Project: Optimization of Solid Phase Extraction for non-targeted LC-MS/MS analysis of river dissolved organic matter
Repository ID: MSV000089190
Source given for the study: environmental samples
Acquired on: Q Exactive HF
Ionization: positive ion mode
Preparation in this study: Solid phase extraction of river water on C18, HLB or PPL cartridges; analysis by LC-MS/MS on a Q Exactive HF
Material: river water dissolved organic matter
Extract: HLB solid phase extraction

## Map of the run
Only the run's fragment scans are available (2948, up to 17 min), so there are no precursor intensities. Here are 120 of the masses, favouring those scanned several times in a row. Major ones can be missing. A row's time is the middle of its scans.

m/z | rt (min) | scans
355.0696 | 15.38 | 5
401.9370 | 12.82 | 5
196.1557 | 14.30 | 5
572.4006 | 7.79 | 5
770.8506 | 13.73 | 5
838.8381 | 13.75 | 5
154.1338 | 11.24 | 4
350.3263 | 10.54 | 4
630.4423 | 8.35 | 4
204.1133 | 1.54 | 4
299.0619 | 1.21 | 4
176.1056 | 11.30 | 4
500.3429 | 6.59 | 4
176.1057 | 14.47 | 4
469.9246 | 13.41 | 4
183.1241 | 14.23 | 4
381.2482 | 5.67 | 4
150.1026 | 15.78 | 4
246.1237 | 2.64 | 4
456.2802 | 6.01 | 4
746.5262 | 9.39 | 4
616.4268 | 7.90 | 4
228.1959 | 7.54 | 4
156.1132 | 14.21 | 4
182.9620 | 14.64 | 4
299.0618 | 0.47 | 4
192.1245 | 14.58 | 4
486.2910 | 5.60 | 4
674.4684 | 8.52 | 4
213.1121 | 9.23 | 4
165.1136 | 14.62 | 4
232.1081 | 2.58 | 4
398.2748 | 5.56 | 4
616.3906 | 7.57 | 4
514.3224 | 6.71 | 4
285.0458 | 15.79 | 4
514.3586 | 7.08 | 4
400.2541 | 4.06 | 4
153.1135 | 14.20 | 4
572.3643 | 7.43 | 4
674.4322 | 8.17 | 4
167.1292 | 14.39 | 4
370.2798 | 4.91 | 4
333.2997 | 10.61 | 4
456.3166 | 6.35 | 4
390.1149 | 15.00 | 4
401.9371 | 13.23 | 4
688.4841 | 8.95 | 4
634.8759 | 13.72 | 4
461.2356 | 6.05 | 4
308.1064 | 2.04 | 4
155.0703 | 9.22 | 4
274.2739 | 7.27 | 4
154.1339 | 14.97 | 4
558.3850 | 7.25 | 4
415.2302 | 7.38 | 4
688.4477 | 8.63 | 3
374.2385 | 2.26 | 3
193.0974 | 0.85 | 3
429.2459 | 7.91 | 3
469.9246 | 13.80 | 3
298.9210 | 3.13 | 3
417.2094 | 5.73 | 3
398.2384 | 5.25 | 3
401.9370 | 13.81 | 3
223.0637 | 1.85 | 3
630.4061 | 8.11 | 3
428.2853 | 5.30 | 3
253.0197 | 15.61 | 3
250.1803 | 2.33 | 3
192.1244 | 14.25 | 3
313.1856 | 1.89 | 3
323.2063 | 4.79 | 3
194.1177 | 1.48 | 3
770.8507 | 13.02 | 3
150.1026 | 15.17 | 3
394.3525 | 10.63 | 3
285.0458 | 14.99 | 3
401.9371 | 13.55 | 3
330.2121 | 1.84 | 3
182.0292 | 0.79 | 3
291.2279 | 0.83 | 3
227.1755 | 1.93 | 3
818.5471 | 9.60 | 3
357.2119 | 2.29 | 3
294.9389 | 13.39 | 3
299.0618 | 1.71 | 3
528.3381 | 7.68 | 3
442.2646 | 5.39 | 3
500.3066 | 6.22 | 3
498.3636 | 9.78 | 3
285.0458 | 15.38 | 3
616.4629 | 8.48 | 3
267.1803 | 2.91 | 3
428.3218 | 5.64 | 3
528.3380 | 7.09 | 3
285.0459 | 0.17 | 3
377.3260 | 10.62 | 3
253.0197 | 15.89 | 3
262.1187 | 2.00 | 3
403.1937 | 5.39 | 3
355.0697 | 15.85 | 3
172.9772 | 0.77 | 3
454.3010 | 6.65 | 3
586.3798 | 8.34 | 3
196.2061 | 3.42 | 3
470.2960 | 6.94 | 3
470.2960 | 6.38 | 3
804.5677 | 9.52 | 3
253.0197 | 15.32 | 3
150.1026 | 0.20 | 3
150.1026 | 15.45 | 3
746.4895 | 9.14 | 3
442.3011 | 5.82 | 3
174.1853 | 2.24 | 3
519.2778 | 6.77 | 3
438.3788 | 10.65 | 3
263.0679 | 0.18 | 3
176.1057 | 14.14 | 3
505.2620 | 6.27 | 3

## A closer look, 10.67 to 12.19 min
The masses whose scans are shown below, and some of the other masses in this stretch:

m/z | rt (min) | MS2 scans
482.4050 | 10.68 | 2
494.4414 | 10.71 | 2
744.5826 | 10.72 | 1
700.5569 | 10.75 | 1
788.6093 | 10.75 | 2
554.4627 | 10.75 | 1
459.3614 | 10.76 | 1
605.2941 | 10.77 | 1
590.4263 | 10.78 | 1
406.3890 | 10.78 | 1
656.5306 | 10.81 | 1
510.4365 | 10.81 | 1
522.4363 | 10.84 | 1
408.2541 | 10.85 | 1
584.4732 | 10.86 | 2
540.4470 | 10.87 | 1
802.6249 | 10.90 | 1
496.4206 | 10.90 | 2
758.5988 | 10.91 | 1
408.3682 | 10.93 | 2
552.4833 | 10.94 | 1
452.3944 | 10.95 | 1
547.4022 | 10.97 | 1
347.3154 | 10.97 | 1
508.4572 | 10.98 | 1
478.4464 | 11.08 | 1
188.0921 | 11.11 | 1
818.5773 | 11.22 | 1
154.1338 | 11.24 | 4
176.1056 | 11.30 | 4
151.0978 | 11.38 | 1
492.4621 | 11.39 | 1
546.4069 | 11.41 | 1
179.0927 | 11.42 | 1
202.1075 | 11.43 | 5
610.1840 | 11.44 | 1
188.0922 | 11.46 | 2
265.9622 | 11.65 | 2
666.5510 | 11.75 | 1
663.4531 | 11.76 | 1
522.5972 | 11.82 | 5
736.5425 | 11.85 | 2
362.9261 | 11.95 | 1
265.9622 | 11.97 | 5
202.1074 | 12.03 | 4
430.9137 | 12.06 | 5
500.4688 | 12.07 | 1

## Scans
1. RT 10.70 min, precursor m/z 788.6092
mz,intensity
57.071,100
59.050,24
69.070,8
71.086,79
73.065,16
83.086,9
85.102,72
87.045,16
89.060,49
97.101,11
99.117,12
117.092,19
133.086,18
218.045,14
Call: C40H86NO13+; most likely C40H82O13 as [M+NH4]+. No structure assigned. Class: Organooxygen compounds.
Assigned peaks: 57.071 C4H9+; 59.050 C3H7O+; 69.070 C5H9+; 71.086 C5H11+; 73.065 C4H9O+; 83.086 C6H11+; 85.102 C6H13+; 87.045 C4H7O2+; 89.060 C4H9O2+; 97.101 C7H13+; 99.117 C7H15+; 117.092 C6H13O2+; 133.086 C6H13O3+; 218.045 C11H8NO4+
Ranked candidates for C40H82O13 [M+NH4]+: CCCCCCCCCCCCOCC(C)OCC(C)OCC(C)OCC(C)OCCOCCOCCOCCOCCOCCOCCOCCO (in silico), p=0.17; CCCCCCCCCCCCCCCCOCCOCCOCCOCCOCCOCCOCCOCCOCCOCCOCCOCCO, p=0.03; not listed, p=0.80

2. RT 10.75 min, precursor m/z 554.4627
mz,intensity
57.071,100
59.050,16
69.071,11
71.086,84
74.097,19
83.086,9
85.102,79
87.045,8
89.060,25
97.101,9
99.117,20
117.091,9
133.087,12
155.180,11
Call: C29H64NO8+; most likely C29H60O8 as [M+NH4]+. No structure assigned. Class: Organooxygen compounds.
Assigned peaks: 57.071 C4H9+; 59.050 C3H7O+; 69.071 C5H9+; 71.086 C5H11+; 83.086 C6H11+; 85.102 C6H13+; 87.045 C4H7O2+; 97.101 C7H13+; 99.117 C7H15+; 117.091 C6H13O2+; 155.180 C11H23+
Ranked candidates for C29H60O8 [M+NH4]+: CCCCCCCCCCCCOCC(C)OCC(C)OCC(C)OCCOCCOCCOCCO, p=0.24; CCCCCCCCCCCCCOCC(C)OCC(C)OCCOCCOCCOCCOCCO, p=0.08; CCCCCCCCCCCCCCOCC(C)OCCOCCOCCOCCOCCOCCO, p=0.06; CCCCCCCCCCCCCCCOCCOCCOCCOCCOCCOCCOCCO, p=0.06; CCCCCCCCCCCOCC(C)OCC(C)OCC(C)OCC(C)OCCOCCOCCO (in silico), p=0.04; not listed, p=0.52

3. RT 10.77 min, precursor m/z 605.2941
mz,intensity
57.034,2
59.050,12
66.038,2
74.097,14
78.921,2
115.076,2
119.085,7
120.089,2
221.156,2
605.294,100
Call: Fragments with one fitting formula: 119.085 C9H11+, 115.076 C6H11O2+, 74.097 C4H12N+, 57.034 C3H5O+.

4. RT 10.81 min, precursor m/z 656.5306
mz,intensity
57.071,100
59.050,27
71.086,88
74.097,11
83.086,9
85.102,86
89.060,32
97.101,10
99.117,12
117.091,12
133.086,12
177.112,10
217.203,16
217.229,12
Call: C34H74NO10+; most likely C34H70O10 as [M+NH4]+. No structure assigned. Class: Organooxygen compounds.
Assigned peaks: 57.071 C4H9+; 59.050 C3H7O+; 71.086 C5H11+; 83.086 C6H11+; 85.102 C6H13+; 97.101 C7H13+; 99.117 C7H15+; 117.091 C6H13O2+
Ranked candidates for C34H70O10 [M+NH4]+: CCCCCCCCCCCCOCC(C)OCC(C)OCC(C)OCC(C)OCCOCCOCCOCCOCCO, p=0.26; CCCCCCCCCCCCCOCC(C)OCC(C)OCC(C)OCCOCCOCCOCCOCCOCCO, p=0.06; not listed, p=0.68

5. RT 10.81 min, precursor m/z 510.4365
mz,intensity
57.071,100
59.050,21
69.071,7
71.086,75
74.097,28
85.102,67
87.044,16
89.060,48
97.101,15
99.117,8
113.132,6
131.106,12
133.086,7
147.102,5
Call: Composition C27H60NO7+; not identified further. Class: Organooxygen compounds.
Assigned peaks: 57.071 C4H9+; 59.050 C3H7O+; 69.071 C5H9+; 71.086 C5H11+; 85.102 C6H13+; 87.044 C4H7O2+; 97.101 C7H13+; 99.117 C7H15+; 113.132 C8H17+; 131.106 C7H15O2+; 147.102 C7H15O3+

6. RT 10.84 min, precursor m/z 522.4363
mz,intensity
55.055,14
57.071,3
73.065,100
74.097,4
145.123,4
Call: Composition C28H60NO7+; not identified further. This ion alone may not settle the call.
Assigned peaks: 55.055 C4H7+; 73.065 C4H9O+; 74.097 C4H12N+

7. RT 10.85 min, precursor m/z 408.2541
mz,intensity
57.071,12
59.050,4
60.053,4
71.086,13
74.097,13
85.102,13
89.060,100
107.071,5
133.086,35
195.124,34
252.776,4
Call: Fragments with one fitting formula: 133.086 C6H13O3+, 107.071 C4H11O3+, 89.060 C4H9O2+, 85.102 C6H13+, 74.097 C4H12N+, 71.086 C5H11+. Often a marker: 133.086 (polyethylene glycol unit), 89.060 (polyethylene glycol unit); isomers are possible.

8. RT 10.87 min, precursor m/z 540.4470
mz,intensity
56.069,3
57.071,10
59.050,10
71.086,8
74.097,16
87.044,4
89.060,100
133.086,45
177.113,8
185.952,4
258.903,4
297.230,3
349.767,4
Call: C28H62NO8+; most likely C28H58O8 as [M+NH4]+. No structure assigned. Class: Organooxygen compounds.
Assigned peaks: 57.071 C4H9+; 59.050 C3H7O+; 71.086 C5H11+
Ranked candidates for C28H58O8 [M+NH4]+: CCCCCCCCCCCCCCOCCOCCOCCOCCOCCOCCOCCO, p=0.38; CCCCCCCCCCCCC(C)OCCOCCOCCOCCOCCOCCOCCO (in silico), p=0.08; not listed, p=0.54

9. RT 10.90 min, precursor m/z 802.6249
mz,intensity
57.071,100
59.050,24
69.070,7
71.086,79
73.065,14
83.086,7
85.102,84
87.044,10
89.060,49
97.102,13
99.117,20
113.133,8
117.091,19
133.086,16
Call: C41H88NO13+; most likely C41H84O13 as [M+NH4]+. No structure assigned. Class: Organooxygen compounds.
Assigned peaks: 57.071 C4H9+; 59.050 C3H7O+; 69.070 C5H9+; 71.086 C5H11+; 73.065 C4H9O+; 83.086 C6H11+; 85.102 C6H13+; 87.044 C4H7O2+; 89.060 C4H9O2+; 97.102 C7H13+; 99.117 C7H15+; 113.133 C8H17+; 117.091 C6H13O2+; 133.086 C6H13O3+
Ranked candidates for C41H84O13 [M+NH4]+: CCCCCCCCCCCCOCC(C)OCC(C)OCC(C)OCC(C)OCC(C)OCCOCCOCCOCCOCCOCCOCCO (in silico), p=0.14; not listed, p=0.86

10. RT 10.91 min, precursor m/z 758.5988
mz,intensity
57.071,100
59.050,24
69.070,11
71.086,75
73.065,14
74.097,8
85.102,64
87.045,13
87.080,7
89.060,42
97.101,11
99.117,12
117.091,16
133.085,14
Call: C39H84NO12+; most likely C39H80O12 as [M+NH4]+. No structure assigned. Class: Organooxygen compounds.
Assigned peaks: 57.071 C4H9+; 59.050 C3H7O+; 69.070 C5H9+; 71.086 C5H11+; 73.065 C4H9O+; 85.102 C6H13+; 87.045 C4H7O2+; 87.080 C5H11O+; 89.060 C4H9O2+; 97.101 C7H13+; 99.117 C7H15+; 117.091 C6H13O2+; 133.085 C6H13O3+
Ranked candidates for C39H80O12 [M+NH4]+: CCCCCCCCCCCCOCC(C)OCC(C)OCC(C)OCC(C)OCC(C)OCCOCCOCCOCCOCCOCCO, p=0.49; not listed, p=0.51

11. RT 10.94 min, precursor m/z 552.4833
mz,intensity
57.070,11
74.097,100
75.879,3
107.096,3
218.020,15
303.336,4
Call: Fragments with one fitting formula: 74.097 C4H12N+, 57.070 C4H9+.

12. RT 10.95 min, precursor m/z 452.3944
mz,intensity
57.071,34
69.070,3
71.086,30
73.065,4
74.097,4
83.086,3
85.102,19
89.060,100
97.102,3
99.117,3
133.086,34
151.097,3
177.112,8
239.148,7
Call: [M+NH4]+ of C24H50O6; a weak lead is CCCCCCCCCCCCCCOCCOCCOCCOCCOCCO or something close to it. Class: Organooxygen compounds.
Assigned peaks: 57.071 C4H9+; 71.086 C5H11+; 73.065 C4H9O+; 85.102 C6H13+

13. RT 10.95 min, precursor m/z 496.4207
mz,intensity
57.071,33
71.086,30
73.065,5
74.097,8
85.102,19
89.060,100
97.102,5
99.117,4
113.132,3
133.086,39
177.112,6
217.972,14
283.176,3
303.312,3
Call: [M+NH4]+ of C26H54O7; a weak lead is 3,6,9,12,15,18-Hexaoxadotriacontan-1-ol, CCCCCCCCCCCCCCOCCOCCOCCOCCOCCOCCO or something close to it. Class: Organooxygen compounds.
Assigned peaks: 57.071 C4H9+; 71.086 C5H11+; 73.065 C4H9O+; 85.102 C6H13+; 97.102 C7H13+

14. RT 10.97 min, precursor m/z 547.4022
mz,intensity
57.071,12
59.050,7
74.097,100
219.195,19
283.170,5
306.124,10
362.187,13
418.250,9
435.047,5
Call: Fragments with one fitting formula: 74.097 C4H12N+, 59.050 C3H7O+. Tentative formulas, best first: C32H56N2O3P+, score 0.11.

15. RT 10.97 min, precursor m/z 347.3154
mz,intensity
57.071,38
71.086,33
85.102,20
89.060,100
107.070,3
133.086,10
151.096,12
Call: [M+H]+ of C20H42O4; probably 2-[2-(2-tetradecoxyethoxy)ethoxy]ethanol, CCCCCCCCCCCCCCOCCOCCOCCO or a near isomer. Class: Organooxygen compounds.
Assigned peaks: 57.071 C4H9+; 71.086 C5H11+; 85.102 C6H13+; 151.096 C6H15O4+ (C14H28 lost)

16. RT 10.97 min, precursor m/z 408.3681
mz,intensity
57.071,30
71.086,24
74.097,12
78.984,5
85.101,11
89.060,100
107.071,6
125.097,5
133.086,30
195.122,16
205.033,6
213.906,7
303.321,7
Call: [M+NH4]+ of C22H46O5; a weak lead is 2-[2-[2-(2-tetradecoxyethoxy)ethoxy]ethoxy]ethanol, CCCCCCCCCCCCCCOCCOCCOCCOCCO or something close to it. Class: Organooxygen compounds.
Assigned peaks: 57.071 C4H9+; 71.086 C5H11+; 85.101 C6H13+; 107.071 C4H11O3+; 195.122 C8H19O5+

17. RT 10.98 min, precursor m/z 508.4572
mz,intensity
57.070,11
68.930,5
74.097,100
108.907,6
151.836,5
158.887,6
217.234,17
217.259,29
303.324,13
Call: Fragments with one fitting formula: 74.097 C4H12N+, 57.070 C4H9+.

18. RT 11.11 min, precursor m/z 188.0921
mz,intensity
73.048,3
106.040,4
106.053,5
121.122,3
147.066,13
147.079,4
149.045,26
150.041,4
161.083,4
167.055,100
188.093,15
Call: Reads as siloxane background ion.

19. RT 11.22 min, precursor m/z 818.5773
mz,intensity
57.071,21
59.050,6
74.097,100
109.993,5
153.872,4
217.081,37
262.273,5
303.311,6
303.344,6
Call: Fragments with one fitting formula: 74.097 C4H12N+, 59.050 C3H7O+.

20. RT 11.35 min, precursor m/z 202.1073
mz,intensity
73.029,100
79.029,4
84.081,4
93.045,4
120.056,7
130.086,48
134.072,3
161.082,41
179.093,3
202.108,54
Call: Composition C9H16NO4+; not identified further. Class: Carboxylic acids and derivatives. This scan alone may not settle the call.
Assigned peaks: 73.029 C3H5O2+ (C6H11NO2 lost); 130.086 C6H12NO2+ (C3H4O2 lost); 202.108 C9H16NO4+ (precursor)

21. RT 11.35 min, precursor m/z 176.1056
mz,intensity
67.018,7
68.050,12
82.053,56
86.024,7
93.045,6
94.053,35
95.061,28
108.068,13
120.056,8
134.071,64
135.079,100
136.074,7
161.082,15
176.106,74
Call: Fragments with one fitting formula: 161.082 C8H9N4+, 134.071 C7H8N3+, 120.056 C6H6N3+, 68.050 C4H6N+, 67.018 C4H3O+.

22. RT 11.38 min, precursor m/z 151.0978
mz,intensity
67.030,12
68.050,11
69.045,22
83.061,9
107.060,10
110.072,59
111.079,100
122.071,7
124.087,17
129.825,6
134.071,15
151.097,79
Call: Composition C7H11N4+; not identified further.
Assigned peaks: 67.030 C3H3N2+ (C4H8N2 lost); 68.050 C4H6N+ (C3H5N3 lost); 69.045 C3H5N2+ (C4H6N2 lost); 83.061 C4H7N2+ (C3H4N2 lost); 107.060 C6H7N2+ (CH4N2 lost); 110.072 C5H8N3+ (C2H3N lost); 122.071 C6H8N3+ (CH3N lost); 124.087 C6H10N3+ (HCN lost); 134.071 C7H8N3+ (NH3 lost); 151.097 C7H11N4+ (precursor)

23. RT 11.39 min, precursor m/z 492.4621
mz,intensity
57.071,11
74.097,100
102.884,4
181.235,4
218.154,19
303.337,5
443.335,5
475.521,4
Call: Best ion formula, uncertain: C28H62NO5+. This ion alone may not settle the call.
Assigned peaks: 57.071 C4H9+; 74.097 C4H12N+

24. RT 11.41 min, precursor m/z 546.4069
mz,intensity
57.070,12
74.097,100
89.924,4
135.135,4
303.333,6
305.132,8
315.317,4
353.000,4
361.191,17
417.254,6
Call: Fragments with one fitting formula: 74.097 C4H12N+, 57.070 C4H9+.

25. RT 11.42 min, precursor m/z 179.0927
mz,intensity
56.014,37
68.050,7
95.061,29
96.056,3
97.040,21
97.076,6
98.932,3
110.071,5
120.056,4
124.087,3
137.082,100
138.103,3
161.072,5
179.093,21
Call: C8H11N4O+; most likely C8H10N4O as [M+H]+. No structure assigned. Class: Azoles.
Assigned peaks: 56.014 C2H2NO+ (C6H9N3 lost); 68.050 C4H6N+ (C4H5N3O lost); 95.061 C5H7N2+ (C3H4N2O lost); 97.040 C4H5N2O+ (C4H6N2 lost); 97.076 C5H9N2+ (C3H2N2O lost); 110.071 C5H8N3+ (C3H3NO lost); 137.082 C6H9N4+ (C2H2O lost); 179.093 C8H11N4O+ (precursor)
Ranked candidates for C8H10N4O [M+H]+: 5-methyl-3-[(4-methylpyrazol-1-yl)methyl]-1,2,4-oxadiazole, Cc1cnn(Cc2noc(C)n2)c1, p=0.11; 5-methyl-3-[(5-methylpyrazol-1-yl)methyl]-1,2,4-oxadiazole, Cc1nc(Cn2nccc2C)no1, p=0.05; 5-methyl-3-[(3-methylpyrazol-1-yl)methyl]-1,2,4-oxadiazole, Cc1ccn(Cc2noc(C)n2)n1, p=0.04; not listed, p=0.80

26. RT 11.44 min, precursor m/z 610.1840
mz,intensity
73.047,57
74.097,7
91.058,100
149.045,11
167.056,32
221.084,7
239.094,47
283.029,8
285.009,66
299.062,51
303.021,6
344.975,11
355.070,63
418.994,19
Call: Reads as siloxane background ion.

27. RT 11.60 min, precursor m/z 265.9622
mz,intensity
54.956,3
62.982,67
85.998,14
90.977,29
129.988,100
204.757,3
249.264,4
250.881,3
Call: Reads as inorganic or metal-containing ion.

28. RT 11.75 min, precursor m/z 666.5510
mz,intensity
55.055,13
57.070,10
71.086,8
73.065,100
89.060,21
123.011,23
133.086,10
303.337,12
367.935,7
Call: Tentative formulas, best first: C36H76NO9+, score 0.74. If C36H76NO9+: fragments: 73.065 C4H9O+, 71.086 C5H11+, 57.070 C4H9+, 55.055 C4H7+.

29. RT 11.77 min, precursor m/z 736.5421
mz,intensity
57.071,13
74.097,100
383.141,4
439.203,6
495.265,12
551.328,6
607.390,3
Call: Fragments with one fitting formula: 74.097 C4H12N+. Tentative formulas, best first: C48H70N3O3+, score 0.09.

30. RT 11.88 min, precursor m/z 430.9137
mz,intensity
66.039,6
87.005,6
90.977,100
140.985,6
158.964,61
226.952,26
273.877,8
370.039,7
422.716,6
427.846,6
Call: Reads as salt cluster ion.

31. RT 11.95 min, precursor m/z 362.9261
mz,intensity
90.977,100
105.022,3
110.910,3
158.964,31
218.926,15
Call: Reads as salt cluster ion.

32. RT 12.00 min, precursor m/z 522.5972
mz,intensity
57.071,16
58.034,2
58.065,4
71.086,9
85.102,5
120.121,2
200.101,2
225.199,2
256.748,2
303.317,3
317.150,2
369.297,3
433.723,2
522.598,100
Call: Composition C36H76N+; not identified further. Class: Organonitrogen compounds. This scan alone may not settle the call.
Assigned peaks: 57.071 C4H9+; 58.065 C3H8N+; 71.086 C5H11+; 85.102 C6H13+; 522.598 C36H76N+ (precursor)
Ranked candidates for C36H75N [M+H]+: N,N-dimethyltetratriacontan-1-amine, CCCCCCCCCCCCCCCCCCCCCCCCCCCCCCCCCCN(C)C, p=0.15; N-methylpentatriacontan-1-amine, CCCCCCCCCCCCCCCCCCCCCCCCCCCCCCCCCCCNC, p=0.06; N,N-Didodecyl-1-dodecanamine, CCCCCCCCCCCCN(CCCCCCCCCCCC)CCCCCCCCCCCC, p=0.05; hexatriacontan-1-amine, CCCCCCCCCCCCCCCCCCCCCCCCCCCCCCCCCCCCN, p=0.05; not listed, p=0.69

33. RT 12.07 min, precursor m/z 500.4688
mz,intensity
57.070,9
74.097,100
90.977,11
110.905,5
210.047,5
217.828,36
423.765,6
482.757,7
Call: Fragments with one fitting formula: 74.097 C4H12N+, 57.070 C4H9+.

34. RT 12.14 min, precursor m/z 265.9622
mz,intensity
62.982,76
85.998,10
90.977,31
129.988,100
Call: Reads as inorganic or metal-containing ion.

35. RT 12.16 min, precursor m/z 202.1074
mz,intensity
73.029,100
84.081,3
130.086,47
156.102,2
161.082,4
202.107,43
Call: Composition C9H16NO4+; not identified further. Class: Carboxylic acids and derivatives.
Assigned peaks: 73.029 C3H5O2+ (C6H11NO2 lost); 130.086 C6H12NO2+ (C3H4O2 lost); 161.082 C7H13O4+ (C2H3N lost); 202.107 C9H16NO4+ (precursor)

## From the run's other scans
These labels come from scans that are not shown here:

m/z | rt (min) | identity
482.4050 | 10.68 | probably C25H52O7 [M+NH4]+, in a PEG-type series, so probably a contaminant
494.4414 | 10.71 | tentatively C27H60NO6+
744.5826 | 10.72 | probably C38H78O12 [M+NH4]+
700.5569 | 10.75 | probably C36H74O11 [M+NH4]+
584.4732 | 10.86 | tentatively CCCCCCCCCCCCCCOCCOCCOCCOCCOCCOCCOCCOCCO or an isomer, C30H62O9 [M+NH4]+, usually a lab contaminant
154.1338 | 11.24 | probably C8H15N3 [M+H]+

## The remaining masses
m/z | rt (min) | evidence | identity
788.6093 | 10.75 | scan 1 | probably C40H82O13 [M+NH4]+
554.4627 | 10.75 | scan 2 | probably C29H60O8 [M+NH4]+
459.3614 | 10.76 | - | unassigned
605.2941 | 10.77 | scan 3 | unassigned
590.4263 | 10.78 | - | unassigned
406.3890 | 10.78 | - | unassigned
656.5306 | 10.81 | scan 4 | probably C34H70O10 [M+NH4]+
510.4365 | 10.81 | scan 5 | C27H60NO7+
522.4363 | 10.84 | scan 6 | probably C28H60NO7+
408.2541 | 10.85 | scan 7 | unassigned
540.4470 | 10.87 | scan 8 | probably C28H58O8 [M+NH4]+, in a PEG-type series, so probably a contaminant
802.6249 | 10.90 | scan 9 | probably C41H84O13 [M+NH4]+
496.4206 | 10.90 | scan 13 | tentatively 3,6,9,12,15,18-Hexaoxadotriacontan-1-ol or an isomer, C26H54O7 [M+NH4]+, usually a lab contaminant
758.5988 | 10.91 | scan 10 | probably C39H80O12 [M+NH4]+
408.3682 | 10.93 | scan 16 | tentatively 2-[2-[2-(2-tetradecoxyethoxy)ethoxy]ethoxy]ethanol or an isomer, C22H46O5 [M+NH4]+, usually a lab contaminant
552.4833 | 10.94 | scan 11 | unassigned
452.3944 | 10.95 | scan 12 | tentatively CCCCCCCCCCCCCCOCCOCCOCCOCCOCCO or an isomer, C24H50O6 [M+NH4]+, usually a lab contaminant
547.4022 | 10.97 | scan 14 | unassigned
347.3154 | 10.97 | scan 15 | likely 2-[2-(2-tetradecoxyethoxy)ethoxy]ethanol or an isomer, C20H42O4 [M+H]+, usually a lab contaminant
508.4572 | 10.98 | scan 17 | unassigned
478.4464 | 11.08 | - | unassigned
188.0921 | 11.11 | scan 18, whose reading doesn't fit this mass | unassigned
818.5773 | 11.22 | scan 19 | unassigned
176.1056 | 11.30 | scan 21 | unassigned
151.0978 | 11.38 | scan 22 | C7H11N4+
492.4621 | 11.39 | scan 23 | tentatively C28H62NO5+
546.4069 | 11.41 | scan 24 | unassigned
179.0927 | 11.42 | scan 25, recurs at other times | probably C8H10N4O [M+H]+ (perhaps background, or a peak's tail)
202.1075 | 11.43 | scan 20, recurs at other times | probably C9H16NO4+ (perhaps background, or a peak's tail)
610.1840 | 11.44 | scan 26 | probably a siloxane background ion
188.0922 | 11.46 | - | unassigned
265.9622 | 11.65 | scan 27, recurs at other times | probably an inorganic or metal-containing ion (perhaps background, or a peak's tail)
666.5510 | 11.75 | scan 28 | unassigned
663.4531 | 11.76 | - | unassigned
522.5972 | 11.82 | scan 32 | probably C36H76N+
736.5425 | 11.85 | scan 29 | unassigned
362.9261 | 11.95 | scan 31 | probably a salt cluster ion
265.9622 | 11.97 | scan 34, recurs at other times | probably an inorganic or metal-containing ion (perhaps background, or a peak's tail)
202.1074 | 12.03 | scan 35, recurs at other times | C9H16NO4+ (perhaps background, or a peak's tail)
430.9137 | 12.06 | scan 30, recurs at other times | probably a salt cluster ion (perhaps background, or a peak's tail)
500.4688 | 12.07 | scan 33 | unassigned